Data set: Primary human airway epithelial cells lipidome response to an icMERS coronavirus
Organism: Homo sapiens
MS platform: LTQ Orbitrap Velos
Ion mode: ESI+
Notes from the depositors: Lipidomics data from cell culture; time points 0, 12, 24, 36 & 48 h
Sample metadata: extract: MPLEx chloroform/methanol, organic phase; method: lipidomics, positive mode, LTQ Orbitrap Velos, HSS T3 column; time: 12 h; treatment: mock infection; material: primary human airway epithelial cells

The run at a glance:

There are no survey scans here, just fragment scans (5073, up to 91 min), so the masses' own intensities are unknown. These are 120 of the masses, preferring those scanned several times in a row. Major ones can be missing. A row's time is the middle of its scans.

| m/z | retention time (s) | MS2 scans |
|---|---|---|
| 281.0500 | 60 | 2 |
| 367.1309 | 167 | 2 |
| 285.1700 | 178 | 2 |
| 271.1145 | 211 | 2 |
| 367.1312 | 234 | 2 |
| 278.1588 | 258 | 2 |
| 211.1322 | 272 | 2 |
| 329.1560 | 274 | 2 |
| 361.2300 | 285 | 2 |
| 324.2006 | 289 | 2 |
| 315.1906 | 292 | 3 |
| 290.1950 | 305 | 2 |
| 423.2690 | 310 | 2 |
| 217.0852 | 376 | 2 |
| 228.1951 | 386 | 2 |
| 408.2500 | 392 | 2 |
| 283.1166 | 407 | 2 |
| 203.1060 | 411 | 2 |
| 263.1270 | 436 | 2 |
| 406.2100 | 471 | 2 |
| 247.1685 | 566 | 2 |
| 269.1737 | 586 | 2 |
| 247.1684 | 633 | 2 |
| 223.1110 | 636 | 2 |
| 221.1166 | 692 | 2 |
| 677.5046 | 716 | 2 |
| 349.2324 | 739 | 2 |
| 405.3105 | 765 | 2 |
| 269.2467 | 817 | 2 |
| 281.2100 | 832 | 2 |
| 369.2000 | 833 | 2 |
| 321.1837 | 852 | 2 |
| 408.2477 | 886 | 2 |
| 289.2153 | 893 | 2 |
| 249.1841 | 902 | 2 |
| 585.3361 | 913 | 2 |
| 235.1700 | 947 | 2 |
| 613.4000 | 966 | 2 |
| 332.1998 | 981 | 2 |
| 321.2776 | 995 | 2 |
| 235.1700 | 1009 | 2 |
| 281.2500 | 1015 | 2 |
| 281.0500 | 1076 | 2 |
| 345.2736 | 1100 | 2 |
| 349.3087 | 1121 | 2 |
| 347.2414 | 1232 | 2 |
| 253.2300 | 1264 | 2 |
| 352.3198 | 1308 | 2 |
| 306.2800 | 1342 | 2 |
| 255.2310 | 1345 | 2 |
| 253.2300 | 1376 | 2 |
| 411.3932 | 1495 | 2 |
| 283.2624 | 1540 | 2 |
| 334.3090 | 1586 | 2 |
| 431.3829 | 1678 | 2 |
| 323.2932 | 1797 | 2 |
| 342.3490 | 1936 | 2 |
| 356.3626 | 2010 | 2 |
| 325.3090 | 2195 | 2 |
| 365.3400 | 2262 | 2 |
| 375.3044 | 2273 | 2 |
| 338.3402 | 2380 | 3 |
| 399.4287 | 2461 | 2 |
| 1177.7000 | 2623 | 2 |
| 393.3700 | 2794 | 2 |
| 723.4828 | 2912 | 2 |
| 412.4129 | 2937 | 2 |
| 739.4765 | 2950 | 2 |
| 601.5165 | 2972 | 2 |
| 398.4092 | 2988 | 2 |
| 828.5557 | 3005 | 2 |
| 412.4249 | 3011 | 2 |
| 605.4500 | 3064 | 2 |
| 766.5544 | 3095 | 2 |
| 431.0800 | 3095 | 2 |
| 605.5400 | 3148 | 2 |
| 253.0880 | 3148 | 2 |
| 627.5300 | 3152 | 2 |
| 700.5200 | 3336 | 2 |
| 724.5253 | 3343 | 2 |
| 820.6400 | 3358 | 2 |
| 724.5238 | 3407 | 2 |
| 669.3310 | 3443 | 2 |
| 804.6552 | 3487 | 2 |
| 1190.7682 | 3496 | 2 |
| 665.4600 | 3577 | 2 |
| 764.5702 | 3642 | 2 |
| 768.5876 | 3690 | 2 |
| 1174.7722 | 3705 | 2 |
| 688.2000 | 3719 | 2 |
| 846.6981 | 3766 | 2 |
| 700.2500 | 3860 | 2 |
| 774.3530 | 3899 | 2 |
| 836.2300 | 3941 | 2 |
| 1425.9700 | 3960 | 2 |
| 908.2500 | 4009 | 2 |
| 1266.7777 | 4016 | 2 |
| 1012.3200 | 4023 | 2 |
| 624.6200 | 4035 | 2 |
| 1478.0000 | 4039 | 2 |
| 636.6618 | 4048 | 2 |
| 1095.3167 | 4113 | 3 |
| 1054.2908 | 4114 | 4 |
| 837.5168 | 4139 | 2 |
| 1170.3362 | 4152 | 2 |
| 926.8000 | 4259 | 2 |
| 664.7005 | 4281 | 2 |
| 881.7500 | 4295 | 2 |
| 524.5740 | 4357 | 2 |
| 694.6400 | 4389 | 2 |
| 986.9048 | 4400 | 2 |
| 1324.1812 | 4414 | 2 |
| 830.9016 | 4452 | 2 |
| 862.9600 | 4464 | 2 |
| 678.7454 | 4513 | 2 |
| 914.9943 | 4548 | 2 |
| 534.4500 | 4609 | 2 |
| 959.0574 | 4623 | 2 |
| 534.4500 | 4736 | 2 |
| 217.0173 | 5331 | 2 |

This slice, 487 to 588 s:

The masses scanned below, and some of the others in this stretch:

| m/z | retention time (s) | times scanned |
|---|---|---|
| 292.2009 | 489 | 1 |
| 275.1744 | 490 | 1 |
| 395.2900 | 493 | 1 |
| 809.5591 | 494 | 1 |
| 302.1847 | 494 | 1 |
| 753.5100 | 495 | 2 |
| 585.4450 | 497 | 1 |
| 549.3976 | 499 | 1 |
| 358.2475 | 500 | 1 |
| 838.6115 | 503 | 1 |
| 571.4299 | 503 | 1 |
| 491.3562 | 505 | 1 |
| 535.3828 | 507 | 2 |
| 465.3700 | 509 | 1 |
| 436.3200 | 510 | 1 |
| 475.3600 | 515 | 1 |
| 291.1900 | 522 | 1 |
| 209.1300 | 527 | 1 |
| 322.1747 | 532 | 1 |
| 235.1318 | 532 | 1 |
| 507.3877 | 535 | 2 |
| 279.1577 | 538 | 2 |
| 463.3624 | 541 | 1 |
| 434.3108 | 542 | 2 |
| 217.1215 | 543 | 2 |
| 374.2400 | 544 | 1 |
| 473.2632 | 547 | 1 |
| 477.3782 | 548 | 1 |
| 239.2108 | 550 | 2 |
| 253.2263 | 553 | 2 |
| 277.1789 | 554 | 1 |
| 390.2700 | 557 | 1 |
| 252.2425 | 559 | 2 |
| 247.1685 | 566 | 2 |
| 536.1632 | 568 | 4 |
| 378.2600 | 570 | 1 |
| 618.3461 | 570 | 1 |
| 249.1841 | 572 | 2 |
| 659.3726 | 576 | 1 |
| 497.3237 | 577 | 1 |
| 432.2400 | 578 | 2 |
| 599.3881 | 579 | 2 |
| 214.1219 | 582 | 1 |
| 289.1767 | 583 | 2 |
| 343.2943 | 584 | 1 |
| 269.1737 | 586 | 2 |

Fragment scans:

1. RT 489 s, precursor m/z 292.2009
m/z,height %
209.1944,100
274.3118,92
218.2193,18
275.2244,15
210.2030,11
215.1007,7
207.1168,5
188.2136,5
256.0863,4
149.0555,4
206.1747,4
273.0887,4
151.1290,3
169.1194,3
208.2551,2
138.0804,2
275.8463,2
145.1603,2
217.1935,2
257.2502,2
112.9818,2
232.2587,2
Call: Ion formula C16H26N3O2+; adduct and structure open. This scan alone may not settle the call. Some main peaks are unassigned, so the spectrum may be mixed.

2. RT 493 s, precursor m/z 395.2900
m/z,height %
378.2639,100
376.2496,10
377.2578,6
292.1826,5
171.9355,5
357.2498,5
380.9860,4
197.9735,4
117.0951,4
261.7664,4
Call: Losses from the precursor: NH3 to 378.2639. Best ion formula, uncertain: C22H39N2O4+. This scan alone may not settle the call.

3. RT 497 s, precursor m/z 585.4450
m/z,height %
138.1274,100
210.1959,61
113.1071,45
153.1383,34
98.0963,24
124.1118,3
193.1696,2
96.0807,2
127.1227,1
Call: Low-mass fragments fit 153.1383 C9H17N2+, 138.1274 C9H16N+, 113.1071 C6H13N2+, 98.0963 C6H12N+.

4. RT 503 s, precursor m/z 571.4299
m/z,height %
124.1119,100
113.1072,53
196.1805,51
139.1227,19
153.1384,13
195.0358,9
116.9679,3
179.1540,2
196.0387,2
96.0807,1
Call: Low-mass fragments fit 153.1384 C9H17N2+, 139.1227 C8H15N2+, 124.1119 C8H14N+, 113.1072 C6H13N2+.

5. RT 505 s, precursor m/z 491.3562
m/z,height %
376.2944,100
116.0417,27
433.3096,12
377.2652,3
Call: Best ion formula, uncertain: C27H47N4O4+.

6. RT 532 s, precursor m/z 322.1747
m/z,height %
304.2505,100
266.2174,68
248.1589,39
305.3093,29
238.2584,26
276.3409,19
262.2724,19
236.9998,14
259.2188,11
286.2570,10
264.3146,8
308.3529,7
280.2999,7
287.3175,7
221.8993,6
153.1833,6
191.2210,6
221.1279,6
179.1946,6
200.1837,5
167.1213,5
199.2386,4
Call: Best ion formula, uncertain: C16H24N3O4+.

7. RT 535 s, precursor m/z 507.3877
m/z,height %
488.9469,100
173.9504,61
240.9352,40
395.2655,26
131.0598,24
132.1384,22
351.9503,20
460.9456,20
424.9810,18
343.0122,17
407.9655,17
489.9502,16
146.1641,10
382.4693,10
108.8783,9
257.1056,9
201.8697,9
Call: Low-mass fragments fit 146.1641 C7H20N3+, 132.1384 C7H18NO+, 131.0598 C8H7N2+.

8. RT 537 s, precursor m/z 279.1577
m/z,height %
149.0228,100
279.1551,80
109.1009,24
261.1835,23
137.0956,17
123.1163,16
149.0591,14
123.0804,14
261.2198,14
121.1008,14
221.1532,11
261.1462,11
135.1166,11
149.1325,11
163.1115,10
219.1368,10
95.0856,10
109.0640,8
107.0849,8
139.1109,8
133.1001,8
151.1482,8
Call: C16H23O4+; most likely C16H22O4 as [M+H]+. No structure assigned. Likely class: Benzene and substituted derivatives.
Candidates for C16H22O4 [M+H]+, with the chance of each:
0.14 Dibutyl phthalate, CCCCOC(=O)c1ccccc1C(=O)OCCCC
0.05 MEHP, CCCCC(CC)COC(=O)c1ccccc1C(=O)O
0.04 Octyl hydrogen phthalate, CCCCCCCCOC(=O)c1ccccc1C(=O)O
0.77 other

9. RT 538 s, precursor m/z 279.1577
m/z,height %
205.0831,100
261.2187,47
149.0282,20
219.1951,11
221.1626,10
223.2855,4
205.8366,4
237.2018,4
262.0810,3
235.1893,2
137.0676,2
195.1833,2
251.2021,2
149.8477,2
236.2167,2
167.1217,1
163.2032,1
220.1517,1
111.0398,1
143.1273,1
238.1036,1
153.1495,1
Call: C16H23O4+; most likely C16H22O4 as [M+H]+. No structure assigned. Some main peaks are unassigned, so the spectrum may be mixed.

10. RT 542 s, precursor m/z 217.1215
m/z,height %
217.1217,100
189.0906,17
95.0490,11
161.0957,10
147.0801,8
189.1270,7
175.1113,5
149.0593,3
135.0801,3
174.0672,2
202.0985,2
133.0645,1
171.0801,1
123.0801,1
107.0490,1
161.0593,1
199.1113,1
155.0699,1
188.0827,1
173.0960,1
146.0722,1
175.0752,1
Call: Peaks explained: 189.0906 C12H13O2+, 161.0957 C11H13O+, 95.0490 C6H7O+. Ion formula C14H17O2+; adduct and structure open.

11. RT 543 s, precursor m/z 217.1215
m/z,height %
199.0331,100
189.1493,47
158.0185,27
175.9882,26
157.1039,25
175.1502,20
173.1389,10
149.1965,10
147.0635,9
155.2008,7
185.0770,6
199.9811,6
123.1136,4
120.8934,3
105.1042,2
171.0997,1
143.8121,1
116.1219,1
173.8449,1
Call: Ion formula C14H17O2+; adduct and structure open. This scan alone may not settle the call. Some main peaks are unassigned, so the spectrum may be mixed.

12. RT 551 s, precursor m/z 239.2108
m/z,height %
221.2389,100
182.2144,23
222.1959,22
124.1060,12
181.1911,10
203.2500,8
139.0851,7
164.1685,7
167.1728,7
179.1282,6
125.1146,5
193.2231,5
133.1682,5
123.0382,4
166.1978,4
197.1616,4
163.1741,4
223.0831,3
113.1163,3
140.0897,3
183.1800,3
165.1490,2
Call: Ion formula C14H27N2O+; adduct and structure open. This scan alone may not settle the call. Some main peaks are unassigned, so the spectrum may be mixed.

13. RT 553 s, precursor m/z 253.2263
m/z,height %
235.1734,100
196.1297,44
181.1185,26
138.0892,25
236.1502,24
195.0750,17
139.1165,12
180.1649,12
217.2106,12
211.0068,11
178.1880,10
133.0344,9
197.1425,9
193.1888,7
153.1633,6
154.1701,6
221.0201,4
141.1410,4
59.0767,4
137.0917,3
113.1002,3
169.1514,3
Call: Ion formula C15H29N2O+; adduct and structure open. This scan alone may not settle the call. Some main peaks are unassigned, so the spectrum may be mixed.

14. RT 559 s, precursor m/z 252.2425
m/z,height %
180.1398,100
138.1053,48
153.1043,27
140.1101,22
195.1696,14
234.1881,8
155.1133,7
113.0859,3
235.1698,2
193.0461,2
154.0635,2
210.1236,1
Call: Ion formula C15H30N3+; adduct and structure open. This scan alone may not settle the call. Some main peaks are unassigned, so the spectrum may be mixed.

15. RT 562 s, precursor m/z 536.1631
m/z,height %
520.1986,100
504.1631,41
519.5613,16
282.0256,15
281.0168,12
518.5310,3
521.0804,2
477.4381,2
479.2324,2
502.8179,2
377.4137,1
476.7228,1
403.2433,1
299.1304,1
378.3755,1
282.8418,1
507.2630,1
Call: Reads as siloxane background ion. This scan alone may not settle the call.

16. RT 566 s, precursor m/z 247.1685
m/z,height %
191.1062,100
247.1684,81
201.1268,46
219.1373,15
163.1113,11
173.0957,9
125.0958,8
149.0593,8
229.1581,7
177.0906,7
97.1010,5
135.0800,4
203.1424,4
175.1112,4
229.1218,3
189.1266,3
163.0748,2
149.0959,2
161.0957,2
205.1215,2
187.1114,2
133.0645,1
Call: Ion formula C16H23O2+; adduct and structure open.

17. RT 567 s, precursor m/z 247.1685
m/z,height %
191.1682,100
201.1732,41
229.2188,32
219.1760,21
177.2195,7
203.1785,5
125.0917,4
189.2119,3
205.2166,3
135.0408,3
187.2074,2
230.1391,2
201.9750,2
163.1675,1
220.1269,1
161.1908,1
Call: Ion formula C16H23O2+; adduct and structure open. This scan alone may not settle the call. Some main peaks are unassigned, so the spectrum may be mixed.

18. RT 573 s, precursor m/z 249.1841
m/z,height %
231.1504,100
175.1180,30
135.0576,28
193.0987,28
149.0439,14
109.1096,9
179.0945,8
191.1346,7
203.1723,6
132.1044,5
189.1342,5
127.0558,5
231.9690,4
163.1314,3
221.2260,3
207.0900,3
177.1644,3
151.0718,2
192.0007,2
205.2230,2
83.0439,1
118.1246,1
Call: Ion formula C16H25O2+; adduct and structure open. This scan alone may not settle the call. Some main peaks are unassigned, so the spectrum may be mixed.

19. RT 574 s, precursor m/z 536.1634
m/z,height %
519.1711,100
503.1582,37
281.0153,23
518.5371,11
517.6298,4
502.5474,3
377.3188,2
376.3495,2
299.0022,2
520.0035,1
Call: Reads as siloxane background ion. This scan alone may not settle the call.

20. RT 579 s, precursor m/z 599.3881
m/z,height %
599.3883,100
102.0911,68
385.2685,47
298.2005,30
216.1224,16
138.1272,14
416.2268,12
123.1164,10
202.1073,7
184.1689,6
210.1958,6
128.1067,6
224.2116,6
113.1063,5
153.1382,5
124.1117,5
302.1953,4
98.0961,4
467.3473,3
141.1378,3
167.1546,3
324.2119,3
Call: Low-mass fragments fit 138.1272 C9H16N+, 128.1067 C7H14NO+, 123.1164 C9H15+, 113.1063 C6H13N2+, 102.0911 C5H12NO+. Candidate ion formulas, none certain: C31H55N2O9+ 0.31.

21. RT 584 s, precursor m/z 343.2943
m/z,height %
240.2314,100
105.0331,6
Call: Ion formula C19H39N2O3+; adduct and structure open. Likely class: Carboxylic acids and derivatives.

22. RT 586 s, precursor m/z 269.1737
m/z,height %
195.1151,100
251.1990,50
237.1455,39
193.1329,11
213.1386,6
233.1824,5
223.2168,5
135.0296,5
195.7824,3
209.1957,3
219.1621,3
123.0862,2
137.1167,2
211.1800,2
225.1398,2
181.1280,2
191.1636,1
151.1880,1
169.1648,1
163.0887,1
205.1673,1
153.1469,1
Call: Ion formula C15H25O4+; adduct and structure open. This scan alone may not settle the call. Some main peaks are unassigned, so the spectrum may be mixed.

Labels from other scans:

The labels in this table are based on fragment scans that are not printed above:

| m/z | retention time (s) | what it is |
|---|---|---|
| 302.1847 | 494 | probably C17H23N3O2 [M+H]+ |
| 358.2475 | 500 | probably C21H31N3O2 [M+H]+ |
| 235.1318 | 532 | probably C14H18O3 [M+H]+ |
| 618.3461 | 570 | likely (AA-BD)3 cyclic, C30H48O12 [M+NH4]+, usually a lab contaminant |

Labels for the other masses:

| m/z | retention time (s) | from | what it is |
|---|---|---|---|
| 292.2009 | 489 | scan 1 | probably C16H26N3O2+ (the spectrum may be mixed) |
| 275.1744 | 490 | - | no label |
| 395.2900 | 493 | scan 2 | tentatively C22H39N2O4+ |
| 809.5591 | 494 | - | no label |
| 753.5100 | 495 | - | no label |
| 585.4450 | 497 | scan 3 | no label |
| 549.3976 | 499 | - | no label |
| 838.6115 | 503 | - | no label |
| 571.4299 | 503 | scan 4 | no label |
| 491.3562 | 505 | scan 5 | tentatively C27H47N4O4+ |
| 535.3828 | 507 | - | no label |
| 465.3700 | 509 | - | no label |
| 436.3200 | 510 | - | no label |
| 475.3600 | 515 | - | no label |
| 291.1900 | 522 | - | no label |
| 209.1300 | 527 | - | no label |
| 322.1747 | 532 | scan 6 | tentatively C16H24N3O4+ |
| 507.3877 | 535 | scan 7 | no label |
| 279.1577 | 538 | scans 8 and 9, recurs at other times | probably C16H22O4 [M+H]+ (perhaps background, or a peak's tail) |
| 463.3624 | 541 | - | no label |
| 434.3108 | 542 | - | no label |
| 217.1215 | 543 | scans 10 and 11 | C14H17O2+ |
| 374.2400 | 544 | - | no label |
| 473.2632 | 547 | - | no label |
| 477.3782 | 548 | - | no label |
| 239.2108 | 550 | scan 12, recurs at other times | probably C14H27N2O+ (the spectrum may be mixed) (perhaps background, or a peak's tail) |
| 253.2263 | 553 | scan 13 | probably C15H29N2O+ (the spectrum may be mixed) |
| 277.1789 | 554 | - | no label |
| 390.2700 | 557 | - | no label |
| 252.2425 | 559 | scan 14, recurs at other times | probably C15H30N3+ (the spectrum may be mixed) (perhaps background, or a peak's tail) |
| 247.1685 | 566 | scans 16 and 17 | C16H23O2+ |
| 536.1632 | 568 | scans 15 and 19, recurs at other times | probably a siloxane background ion (perhaps background, or a peak's tail) |
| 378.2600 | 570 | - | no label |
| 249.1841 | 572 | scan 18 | probably C16H25O2+ (the spectrum may be mixed) |
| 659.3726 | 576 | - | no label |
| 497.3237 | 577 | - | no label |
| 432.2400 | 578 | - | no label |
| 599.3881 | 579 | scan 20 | no label |
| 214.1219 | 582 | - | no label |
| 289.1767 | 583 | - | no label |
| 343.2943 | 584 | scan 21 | C19H39N2O3+ |
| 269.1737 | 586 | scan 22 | probably C15H25O4+ (the spectrum may be mixed) |